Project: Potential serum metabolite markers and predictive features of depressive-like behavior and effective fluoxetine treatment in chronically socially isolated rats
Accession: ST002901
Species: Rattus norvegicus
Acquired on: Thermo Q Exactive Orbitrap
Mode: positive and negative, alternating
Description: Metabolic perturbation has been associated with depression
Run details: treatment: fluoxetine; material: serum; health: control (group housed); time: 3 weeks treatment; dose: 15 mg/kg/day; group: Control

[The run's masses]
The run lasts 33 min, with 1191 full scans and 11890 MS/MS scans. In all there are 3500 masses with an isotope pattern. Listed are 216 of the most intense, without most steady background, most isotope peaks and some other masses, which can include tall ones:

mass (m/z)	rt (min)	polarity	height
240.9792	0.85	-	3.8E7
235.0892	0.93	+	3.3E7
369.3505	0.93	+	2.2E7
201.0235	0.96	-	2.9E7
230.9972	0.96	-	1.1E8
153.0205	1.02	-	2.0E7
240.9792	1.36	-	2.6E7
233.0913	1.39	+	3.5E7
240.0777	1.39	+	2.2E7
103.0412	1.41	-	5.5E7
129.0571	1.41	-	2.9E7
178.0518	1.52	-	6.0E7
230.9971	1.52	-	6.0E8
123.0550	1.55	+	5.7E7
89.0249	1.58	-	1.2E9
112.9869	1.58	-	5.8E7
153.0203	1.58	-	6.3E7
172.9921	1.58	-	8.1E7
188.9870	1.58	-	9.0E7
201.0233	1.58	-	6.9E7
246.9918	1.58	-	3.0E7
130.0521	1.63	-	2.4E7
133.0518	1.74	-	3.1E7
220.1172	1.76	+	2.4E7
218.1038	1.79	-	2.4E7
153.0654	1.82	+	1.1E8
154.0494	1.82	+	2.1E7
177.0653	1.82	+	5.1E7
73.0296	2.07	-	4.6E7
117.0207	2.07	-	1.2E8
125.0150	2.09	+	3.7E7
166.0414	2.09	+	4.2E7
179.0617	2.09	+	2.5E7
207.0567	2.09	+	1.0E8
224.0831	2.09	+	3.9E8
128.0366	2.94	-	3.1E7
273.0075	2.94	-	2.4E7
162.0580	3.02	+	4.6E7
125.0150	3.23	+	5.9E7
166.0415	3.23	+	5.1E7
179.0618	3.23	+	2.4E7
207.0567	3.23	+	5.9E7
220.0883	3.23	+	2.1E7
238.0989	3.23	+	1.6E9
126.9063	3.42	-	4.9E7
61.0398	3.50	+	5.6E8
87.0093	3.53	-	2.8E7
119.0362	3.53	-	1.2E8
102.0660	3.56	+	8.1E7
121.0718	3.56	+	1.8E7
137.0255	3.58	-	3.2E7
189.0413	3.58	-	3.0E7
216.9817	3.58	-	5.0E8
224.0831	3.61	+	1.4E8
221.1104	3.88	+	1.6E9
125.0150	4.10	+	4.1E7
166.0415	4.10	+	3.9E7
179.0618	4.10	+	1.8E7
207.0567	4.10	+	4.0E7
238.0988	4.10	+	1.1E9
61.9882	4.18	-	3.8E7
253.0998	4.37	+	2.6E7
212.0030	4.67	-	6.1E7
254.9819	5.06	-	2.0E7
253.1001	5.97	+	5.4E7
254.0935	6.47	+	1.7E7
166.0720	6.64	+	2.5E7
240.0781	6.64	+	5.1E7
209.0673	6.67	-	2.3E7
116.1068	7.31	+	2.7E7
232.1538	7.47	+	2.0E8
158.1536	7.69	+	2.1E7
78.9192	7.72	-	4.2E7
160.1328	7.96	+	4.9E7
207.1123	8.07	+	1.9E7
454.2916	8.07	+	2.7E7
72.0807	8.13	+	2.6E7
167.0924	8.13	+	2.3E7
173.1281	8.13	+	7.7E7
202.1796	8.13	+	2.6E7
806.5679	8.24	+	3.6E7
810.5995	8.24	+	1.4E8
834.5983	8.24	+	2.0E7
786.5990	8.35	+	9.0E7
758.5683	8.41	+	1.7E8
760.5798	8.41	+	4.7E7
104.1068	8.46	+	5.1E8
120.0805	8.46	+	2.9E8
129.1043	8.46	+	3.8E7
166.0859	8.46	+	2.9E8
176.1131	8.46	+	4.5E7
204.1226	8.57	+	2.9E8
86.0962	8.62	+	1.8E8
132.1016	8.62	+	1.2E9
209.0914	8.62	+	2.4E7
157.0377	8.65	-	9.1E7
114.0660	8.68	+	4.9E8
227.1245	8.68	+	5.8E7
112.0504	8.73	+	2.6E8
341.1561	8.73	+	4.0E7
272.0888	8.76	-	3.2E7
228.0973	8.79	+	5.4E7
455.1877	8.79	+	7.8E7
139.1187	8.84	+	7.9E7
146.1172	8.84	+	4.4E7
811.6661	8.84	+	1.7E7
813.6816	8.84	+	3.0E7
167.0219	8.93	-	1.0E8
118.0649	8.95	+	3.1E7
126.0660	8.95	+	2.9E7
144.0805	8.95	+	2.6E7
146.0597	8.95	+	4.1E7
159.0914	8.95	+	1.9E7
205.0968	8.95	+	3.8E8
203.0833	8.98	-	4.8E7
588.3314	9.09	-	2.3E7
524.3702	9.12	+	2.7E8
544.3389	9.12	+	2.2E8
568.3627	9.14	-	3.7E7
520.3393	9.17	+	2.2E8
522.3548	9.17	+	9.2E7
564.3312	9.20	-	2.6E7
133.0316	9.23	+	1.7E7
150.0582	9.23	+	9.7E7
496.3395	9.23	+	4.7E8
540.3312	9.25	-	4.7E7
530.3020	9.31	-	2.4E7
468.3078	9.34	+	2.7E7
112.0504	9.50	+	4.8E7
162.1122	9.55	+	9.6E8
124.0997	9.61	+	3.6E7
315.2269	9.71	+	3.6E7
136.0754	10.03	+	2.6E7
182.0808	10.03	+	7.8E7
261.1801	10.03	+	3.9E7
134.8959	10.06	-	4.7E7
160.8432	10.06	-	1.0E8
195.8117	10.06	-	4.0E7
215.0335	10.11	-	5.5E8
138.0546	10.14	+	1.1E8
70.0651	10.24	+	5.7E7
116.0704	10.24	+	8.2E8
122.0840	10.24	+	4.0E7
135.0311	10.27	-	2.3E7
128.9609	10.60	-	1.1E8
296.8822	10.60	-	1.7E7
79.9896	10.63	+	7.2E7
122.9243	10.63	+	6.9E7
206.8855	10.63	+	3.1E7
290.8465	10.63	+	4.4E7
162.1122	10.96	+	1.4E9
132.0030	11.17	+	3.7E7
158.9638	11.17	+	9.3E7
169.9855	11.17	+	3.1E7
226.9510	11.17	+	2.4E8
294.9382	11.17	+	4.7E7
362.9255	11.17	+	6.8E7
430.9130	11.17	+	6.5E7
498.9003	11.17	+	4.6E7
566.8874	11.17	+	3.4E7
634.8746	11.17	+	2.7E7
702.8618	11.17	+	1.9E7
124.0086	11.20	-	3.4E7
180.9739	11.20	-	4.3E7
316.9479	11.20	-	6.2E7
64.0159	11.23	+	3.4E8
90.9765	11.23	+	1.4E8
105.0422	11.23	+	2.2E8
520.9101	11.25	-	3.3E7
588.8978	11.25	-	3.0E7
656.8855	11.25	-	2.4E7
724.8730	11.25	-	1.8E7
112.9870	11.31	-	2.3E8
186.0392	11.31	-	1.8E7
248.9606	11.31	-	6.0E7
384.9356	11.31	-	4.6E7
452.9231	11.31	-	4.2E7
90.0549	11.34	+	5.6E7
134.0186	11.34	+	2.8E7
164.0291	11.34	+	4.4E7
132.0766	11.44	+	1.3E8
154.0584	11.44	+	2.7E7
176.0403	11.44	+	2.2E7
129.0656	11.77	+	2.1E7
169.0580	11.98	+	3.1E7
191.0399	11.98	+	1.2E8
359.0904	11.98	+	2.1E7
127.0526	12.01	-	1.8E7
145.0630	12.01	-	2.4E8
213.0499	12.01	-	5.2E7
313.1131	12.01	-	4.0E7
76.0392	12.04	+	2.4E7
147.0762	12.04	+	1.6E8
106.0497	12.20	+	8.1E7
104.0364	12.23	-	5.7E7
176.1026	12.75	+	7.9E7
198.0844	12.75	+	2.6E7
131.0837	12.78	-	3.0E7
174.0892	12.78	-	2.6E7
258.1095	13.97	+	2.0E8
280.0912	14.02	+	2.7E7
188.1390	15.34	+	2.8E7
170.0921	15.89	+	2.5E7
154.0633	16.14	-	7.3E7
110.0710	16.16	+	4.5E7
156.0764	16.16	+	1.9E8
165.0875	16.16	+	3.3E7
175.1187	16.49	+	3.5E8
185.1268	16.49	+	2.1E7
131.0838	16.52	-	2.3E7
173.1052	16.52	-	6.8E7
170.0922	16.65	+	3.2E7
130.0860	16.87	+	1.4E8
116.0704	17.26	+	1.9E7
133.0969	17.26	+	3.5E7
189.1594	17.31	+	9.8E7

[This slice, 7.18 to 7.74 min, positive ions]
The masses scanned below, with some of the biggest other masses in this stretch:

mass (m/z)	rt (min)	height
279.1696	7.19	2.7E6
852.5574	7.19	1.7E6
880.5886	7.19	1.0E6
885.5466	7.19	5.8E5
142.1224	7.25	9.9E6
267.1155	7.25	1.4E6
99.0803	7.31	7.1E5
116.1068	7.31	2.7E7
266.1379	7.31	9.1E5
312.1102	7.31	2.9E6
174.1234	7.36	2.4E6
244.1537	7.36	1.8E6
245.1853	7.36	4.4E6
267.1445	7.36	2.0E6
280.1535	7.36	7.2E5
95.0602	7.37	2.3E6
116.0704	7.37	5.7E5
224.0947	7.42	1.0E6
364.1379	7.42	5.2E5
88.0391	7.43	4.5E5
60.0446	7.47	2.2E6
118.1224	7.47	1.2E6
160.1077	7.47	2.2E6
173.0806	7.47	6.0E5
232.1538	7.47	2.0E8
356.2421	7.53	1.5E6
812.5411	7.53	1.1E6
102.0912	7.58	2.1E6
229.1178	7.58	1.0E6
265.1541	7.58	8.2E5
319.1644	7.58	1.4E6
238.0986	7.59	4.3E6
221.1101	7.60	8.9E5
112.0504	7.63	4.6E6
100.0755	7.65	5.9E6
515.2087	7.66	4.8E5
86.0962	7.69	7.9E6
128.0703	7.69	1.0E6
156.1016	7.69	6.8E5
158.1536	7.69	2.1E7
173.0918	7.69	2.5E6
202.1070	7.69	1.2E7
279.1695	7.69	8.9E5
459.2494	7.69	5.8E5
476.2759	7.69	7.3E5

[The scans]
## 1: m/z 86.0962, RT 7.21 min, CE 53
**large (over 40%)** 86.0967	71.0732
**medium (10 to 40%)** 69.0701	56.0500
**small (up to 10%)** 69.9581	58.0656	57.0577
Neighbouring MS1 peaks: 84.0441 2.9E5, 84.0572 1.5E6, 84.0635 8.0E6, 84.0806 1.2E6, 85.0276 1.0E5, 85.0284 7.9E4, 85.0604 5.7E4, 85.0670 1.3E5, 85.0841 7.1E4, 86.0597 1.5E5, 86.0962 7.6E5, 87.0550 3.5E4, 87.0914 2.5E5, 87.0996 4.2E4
Ion formula C5H12N+; adduct and structure open. May be an in-source fragment. Estimated probability 1.00.
Annotated peaks:
  m/z 56.0500 C3H6N+ loss of C2H6
  m/z 58.0656 C3H8N+ loss of C2H4
  m/z 69.0701 C5H9+ loss of NH3
  m/z 86.0967 C5H12N+ precursor

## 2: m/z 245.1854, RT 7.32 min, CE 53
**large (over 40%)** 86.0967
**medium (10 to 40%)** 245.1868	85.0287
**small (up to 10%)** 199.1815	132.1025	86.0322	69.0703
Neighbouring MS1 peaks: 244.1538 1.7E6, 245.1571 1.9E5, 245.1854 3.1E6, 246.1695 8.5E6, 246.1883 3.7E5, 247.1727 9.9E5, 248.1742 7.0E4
Tentatively Leucylleucine, CC(C)CC(N)C(=O)NC(CC(C)C)C(=O)O or a related isomer (C12H24N2O3, [M+H]+). Estimated probability 0.55. Class: Carboxylic acids and derivatives.
Annotated peaks:
  m/z 69.0703 C5H9+
  m/z 85.0287 C4H5O2+
  m/z 86.0967 C5H12N+
  m/z 132.1025 C6H14NO2+
  m/z 245.1868 C12H25N2O3+ precursor

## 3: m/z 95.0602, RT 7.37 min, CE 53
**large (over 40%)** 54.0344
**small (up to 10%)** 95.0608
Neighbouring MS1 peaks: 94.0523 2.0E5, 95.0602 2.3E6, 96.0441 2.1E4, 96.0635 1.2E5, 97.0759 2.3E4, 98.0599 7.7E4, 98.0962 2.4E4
Ion formula C5H7N2+; adduct and structure open. Estimated probability 1.00.
Annotated peaks:
  m/z 54.0344 C3H4N+ loss of C2H3N
  m/z 95.0608 C5H7N2+ precursor

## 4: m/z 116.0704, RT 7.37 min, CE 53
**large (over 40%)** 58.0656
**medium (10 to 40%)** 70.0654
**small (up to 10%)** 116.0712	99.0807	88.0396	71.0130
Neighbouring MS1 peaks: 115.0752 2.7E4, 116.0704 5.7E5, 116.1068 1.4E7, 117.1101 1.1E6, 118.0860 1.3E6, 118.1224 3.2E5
Likely formula C5H9NO2 ([M+H]+, ion C5H10NO2+). Estimated probability 0.97.
Annotated peaks:
  m/z 58.0656 C3H8N+ loss of C2H2O2
  m/z 70.0654 C4H8N+ loss of CH2O2
  m/z 71.0130 C3H3O2+ loss of C2H7N
  m/z 116.0712 C5H10NO2+ precursor

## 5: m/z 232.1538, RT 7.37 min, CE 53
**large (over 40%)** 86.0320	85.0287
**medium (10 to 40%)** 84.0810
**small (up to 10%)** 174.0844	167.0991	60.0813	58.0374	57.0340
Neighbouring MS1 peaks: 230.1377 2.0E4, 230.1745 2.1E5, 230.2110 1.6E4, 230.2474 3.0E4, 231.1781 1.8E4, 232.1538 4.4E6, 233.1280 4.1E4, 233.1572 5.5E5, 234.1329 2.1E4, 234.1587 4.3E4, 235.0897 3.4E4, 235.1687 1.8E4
Lipid CAR 4:0 (C11H21NO4, [M+H]+), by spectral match. Class: acylcarnitine.
Annotated peaks:
  m/z 57.0340 C3H5O+
  m/z 60.0813 C3H10N+
  m/z 84.0810 C5H10N+
  m/z 85.0287 C4H5O2+

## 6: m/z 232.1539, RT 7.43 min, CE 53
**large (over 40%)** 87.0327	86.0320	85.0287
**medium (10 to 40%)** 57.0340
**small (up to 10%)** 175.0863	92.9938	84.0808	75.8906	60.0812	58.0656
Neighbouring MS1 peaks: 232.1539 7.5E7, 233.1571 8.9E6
Ion formula C11H22NO4+; adduct and structure open. Estimated probability 1.00.
Annotated peaks:
  m/z 57.0340 C3H5O+
  m/z 58.0656 C3H8N+
  m/z 60.0812 C3H10N+
  m/z 84.0808 C5H10N+
  m/z 85.0287 C4H5O2+

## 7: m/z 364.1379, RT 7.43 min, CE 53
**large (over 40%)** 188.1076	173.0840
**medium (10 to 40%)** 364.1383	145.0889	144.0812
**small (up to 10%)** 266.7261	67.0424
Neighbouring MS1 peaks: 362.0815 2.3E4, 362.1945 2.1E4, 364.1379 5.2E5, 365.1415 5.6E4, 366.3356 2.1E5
Precursor loses C6H8O6 to 188.1076. Formula candidates: C18H22NO7+, score 0.84. Assuming C18H22NO7+: fragment formulas: 188.1076 C12H14NO+, 144.0812 C10H10N+.

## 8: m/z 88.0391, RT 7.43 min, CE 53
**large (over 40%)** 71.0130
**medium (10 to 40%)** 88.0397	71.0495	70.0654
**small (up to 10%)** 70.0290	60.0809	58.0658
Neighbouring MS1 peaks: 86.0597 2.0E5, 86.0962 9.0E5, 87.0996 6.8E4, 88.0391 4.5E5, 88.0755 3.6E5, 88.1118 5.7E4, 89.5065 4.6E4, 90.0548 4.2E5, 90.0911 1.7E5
Ion formula C3H6NO2+; adduct and structure open. May be an in-source fragment. Estimated probability 0.98.
Annotated peaks:
  m/z 70.0290 C3H4NO+ loss of H2O
  m/z 71.0130 C3H3O2+ loss of NH3
  m/z 88.0397 C3H6NO2+ precursor

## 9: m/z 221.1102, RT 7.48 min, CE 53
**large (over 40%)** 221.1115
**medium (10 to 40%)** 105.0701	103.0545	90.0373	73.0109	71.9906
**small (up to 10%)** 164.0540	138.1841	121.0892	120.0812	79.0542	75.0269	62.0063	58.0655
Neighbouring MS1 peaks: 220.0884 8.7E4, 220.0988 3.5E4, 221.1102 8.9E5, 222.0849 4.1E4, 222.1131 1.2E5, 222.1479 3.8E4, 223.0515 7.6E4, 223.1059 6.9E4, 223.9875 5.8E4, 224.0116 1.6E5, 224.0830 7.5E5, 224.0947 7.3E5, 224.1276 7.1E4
[M+H]+ of Xylazine (C12H16N2S); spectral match. Cc1cccc(C)c1NC1=NCCCS1.
Annotated peaks:
  m/z 58.0655 C3H8N+
  m/z 62.0063 CH4NS+
  m/z 71.9906 C2H2NS+
  m/z 73.0109 C3H5S+
  m/z 75.0269 C3H7S+
  m/z 90.0373 C3H8NS+
  m/z 103.0545 C8H7+
  m/z 105.0701 C8H9+ (*c1c(C)cccc1C)
  m/z 120.0812 C8H10N+ (*Nc1c(C)cccc1C)
  m/z 121.0892 C8H11N+•
  m/z 164.0540 C9H10NS+ loss of C3H7N
  m/z 221.1115 C12H17N2S+ precursor

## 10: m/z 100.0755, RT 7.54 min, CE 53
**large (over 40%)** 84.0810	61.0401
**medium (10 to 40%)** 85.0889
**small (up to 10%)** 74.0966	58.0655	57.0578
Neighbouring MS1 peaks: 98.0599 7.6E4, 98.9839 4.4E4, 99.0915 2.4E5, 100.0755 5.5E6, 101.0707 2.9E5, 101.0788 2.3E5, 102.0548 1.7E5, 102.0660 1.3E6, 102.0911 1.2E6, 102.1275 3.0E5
Ion formula probably C5H10NO+. May be an in-source fragment. Some main peaks are unassigned, so the spectrum may be mixed.

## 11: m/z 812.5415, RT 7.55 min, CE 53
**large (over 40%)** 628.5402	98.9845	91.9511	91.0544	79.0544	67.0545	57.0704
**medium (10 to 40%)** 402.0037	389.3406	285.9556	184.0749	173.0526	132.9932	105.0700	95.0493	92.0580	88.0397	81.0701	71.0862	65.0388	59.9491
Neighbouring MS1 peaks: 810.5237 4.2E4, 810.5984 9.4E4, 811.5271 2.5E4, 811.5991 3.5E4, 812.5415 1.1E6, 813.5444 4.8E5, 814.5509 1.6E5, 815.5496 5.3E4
No confident match or formula.

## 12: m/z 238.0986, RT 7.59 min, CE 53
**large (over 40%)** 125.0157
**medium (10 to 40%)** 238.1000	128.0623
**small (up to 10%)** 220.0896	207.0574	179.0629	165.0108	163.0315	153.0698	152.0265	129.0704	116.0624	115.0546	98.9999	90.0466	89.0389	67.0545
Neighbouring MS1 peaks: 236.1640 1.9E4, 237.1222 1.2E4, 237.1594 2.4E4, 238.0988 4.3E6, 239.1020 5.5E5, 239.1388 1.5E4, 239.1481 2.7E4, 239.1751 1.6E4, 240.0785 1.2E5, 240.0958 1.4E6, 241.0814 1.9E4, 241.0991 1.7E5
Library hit: Ketamine; C13H16ClNO; [M+H]+; CNC1(c2ccccc2Cl)CCCCC1=O.
Annotated peaks:
  m/z 67.0545 C5H7+
  m/z 89.0389 C7H5+
  m/z 98.9999 C5H4Cl+
  m/z 115.0546 C9H7+
  m/z 125.0157 C7H6Cl+ chlorobenzyl
  m/z 128.0623 C10H8+•
  m/z 129.0704 C10H9+
  m/z 152.0265 C8H7ClN+ loss of C5H10O
  m/z 163.0315 C10H8Cl+ loss of C3H9NO
  m/z 165.0108 C9H6ClO+ loss of C4H11N
  m/z 238.1000 C13H17ClNO+ precursor

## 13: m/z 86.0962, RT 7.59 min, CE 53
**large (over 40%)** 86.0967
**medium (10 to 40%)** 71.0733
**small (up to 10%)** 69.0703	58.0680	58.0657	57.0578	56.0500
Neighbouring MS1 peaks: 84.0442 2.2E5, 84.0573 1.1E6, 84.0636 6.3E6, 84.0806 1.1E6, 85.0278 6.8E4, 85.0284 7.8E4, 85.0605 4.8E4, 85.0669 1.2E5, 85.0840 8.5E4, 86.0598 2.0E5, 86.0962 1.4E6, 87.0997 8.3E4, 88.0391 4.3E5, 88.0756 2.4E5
Ion formula C5H12N+; adduct and structure open. Estimated probability 1.00.
Annotated peaks:
  m/z 56.0500 C3H6N+ loss of C2H6
  m/z 58.0657 C3H8N+ loss of C2H4
  m/z 69.0703 C5H9+ loss of NH3
  m/z 86.0967 C5H12N+ precursor

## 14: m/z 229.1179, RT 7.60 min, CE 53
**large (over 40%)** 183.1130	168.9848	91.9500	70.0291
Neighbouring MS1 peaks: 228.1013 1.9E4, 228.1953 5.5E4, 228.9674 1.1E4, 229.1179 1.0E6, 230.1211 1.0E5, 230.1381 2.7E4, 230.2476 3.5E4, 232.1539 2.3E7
Ion formula C10H17N2O4+; adduct and structure open. Estimated probability 0.96. Class: Carboxylic acids and derivatives.
Annotated peaks:
  m/z 70.0291 C3H4NO+
  m/z 183.1130 C9H15N2O2+ loss of CH2O2

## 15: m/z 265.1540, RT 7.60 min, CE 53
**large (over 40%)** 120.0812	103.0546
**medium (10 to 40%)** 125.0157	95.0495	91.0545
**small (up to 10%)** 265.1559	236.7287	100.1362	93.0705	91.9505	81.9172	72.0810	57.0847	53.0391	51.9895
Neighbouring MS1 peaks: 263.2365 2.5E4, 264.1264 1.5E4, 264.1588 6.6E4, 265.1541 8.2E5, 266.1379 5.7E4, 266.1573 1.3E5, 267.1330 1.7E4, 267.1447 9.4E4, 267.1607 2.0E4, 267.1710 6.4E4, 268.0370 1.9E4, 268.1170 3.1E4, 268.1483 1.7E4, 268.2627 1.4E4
Tentatively Phenylalanylvaline, CC(C)C(NC(=O)C(N)Cc1ccccc1)C(=O)O or a related isomer (C14H20N2O3, [M+H]+). Estimated probability 0.63. Class: Carboxylic acids and derivatives.
Annotated peaks:
  m/z 53.0391 C4H5+
  m/z 72.0810 C4H10N+
  m/z 91.0545 C7H7+
  m/z 93.0705 C7H9+
  m/z 95.0495 C6H7O+
  m/z 103.0546 C8H7+
  m/z 120.0812 C8H10N+
  m/z 265.1559 C14H21N2O3+ precursor

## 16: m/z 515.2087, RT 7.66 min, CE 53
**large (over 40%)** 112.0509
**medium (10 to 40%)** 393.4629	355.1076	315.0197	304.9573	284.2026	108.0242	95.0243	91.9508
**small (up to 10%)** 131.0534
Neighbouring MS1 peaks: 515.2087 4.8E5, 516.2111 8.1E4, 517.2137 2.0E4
No annotation.

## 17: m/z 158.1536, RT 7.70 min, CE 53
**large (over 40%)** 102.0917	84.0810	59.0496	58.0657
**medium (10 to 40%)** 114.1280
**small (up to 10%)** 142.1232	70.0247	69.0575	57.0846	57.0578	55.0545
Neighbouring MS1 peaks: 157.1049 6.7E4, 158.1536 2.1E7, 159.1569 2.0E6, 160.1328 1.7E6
Ion formula C9H20NO+; adduct and structure open. Estimated probability 0.99.
Annotated peaks:
  m/z 55.0545 C4H7+
  m/z 58.0657 C3H8N+
  m/z 59.0496 C3H7O+ loss of C6H13N
  m/z 84.0810 C5H10N+ loss of C4H10O
  m/z 102.0917 C5H12NO+ loss of C4H8
  m/z 114.1280 C7H16N+ loss of C2H4O
  m/z 142.1232 C8H16NO+ loss of CH4

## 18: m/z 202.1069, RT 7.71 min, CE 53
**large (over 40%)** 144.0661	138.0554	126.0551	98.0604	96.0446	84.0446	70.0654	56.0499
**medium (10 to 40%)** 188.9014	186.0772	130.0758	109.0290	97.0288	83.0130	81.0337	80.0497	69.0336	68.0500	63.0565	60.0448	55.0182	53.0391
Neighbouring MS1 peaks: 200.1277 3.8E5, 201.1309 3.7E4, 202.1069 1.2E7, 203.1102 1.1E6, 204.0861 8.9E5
Ion formula C9H16NO4+; adduct and structure open. Estimated probability 0.99.
Annotated peaks:
  m/z 53.0391 C4H5+
  m/z 55.0182 C3H3O+
  m/z 56.0499 C3H6N+
  m/z 60.0448 C2H6NO+
  m/z 68.0500 C4H6N+
  m/z 69.0336 C4H5O+
  m/z 70.0654 C4H8N+
  m/z 80.0497 C5H6N+
  m/z 81.0337 C5H5O+
  m/z 83.0130 C4H3O2+
  m/z 84.0446 C4H6NO+
  m/z 96.0446 C5H6NO+
  m/z 97.0288 C5H5O2+
  m/z 98.0604 C5H8NO+
  m/z 109.0290 C6H5O2+
  m/z 126.0551 C6H8NO2+ loss of C3H8O2
  m/z 138.0554 C7H8NO2+
  m/z 144.0661 C6H10NO3+ loss of C3H6O
  m/z 186.0772 C8H12NO4+ loss of CH4

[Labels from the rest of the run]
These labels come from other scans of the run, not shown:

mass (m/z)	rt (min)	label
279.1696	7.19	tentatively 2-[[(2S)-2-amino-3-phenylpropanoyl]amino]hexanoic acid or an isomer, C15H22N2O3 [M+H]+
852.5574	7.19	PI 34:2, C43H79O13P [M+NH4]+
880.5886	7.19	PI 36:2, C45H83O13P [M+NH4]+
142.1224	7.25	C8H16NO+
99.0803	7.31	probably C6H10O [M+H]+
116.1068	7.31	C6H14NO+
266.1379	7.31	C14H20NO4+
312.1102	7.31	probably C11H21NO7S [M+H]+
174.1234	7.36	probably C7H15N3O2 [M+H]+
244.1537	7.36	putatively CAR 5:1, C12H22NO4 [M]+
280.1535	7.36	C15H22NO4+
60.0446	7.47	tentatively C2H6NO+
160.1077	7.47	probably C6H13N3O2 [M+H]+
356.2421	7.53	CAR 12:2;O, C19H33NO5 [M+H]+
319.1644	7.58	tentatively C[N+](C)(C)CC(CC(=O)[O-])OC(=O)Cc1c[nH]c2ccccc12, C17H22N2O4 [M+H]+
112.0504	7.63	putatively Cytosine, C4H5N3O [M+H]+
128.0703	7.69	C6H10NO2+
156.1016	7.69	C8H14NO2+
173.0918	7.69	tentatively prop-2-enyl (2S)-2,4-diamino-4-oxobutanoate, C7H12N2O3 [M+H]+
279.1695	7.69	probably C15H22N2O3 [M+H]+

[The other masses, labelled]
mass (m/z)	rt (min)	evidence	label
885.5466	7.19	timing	probably [M+Na]+ of the molecule that gives 880.5886 (PI 36:2)
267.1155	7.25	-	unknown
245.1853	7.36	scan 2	tentatively Leucylleucine or an isomer, C12H24N2O3 [M+H]+
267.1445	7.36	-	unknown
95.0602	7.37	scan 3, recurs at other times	C5H7N2+ (perhaps background, or a peak's tail)
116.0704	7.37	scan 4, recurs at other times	probably C5H9NO2 [M+H]+ (perhaps background, or a peak's tail)
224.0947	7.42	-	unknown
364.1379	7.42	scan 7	unknown
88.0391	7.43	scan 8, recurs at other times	probably C3H6NO2+ (perhaps background, or a peak's tail)
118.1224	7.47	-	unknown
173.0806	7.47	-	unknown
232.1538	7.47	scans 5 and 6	putatively CAR 4:0, C11H21NO4 [M+H]+
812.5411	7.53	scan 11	unknown
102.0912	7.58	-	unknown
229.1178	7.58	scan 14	C10H17N2O4+
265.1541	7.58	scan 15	tentatively Phenylalanylvaline or an isomer, C14H20N2O3 [M+H]+
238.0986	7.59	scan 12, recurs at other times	putatively Ketamine, C13H16ClNO [M+H]+ (perhaps background, or a peak's tail)
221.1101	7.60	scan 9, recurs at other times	putatively Xylazine, C12H16N2S [M+H]+ (perhaps background, or a peak's tail)
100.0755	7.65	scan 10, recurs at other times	tentatively C5H10NO+ (the spectrum may be mixed) (perhaps background, or a peak's tail)
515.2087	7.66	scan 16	unknown
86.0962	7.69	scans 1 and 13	C5H12N+
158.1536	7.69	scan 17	C9H20NO+
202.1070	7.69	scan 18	C9H16NO4+
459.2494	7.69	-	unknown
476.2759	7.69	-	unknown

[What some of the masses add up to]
- At 7.19 min, 2 masses probably come from one molecule, PI 36:2 (C45H83O13P): 880.5886 [M+NH4]+ and 885.5466 [M+Na]+.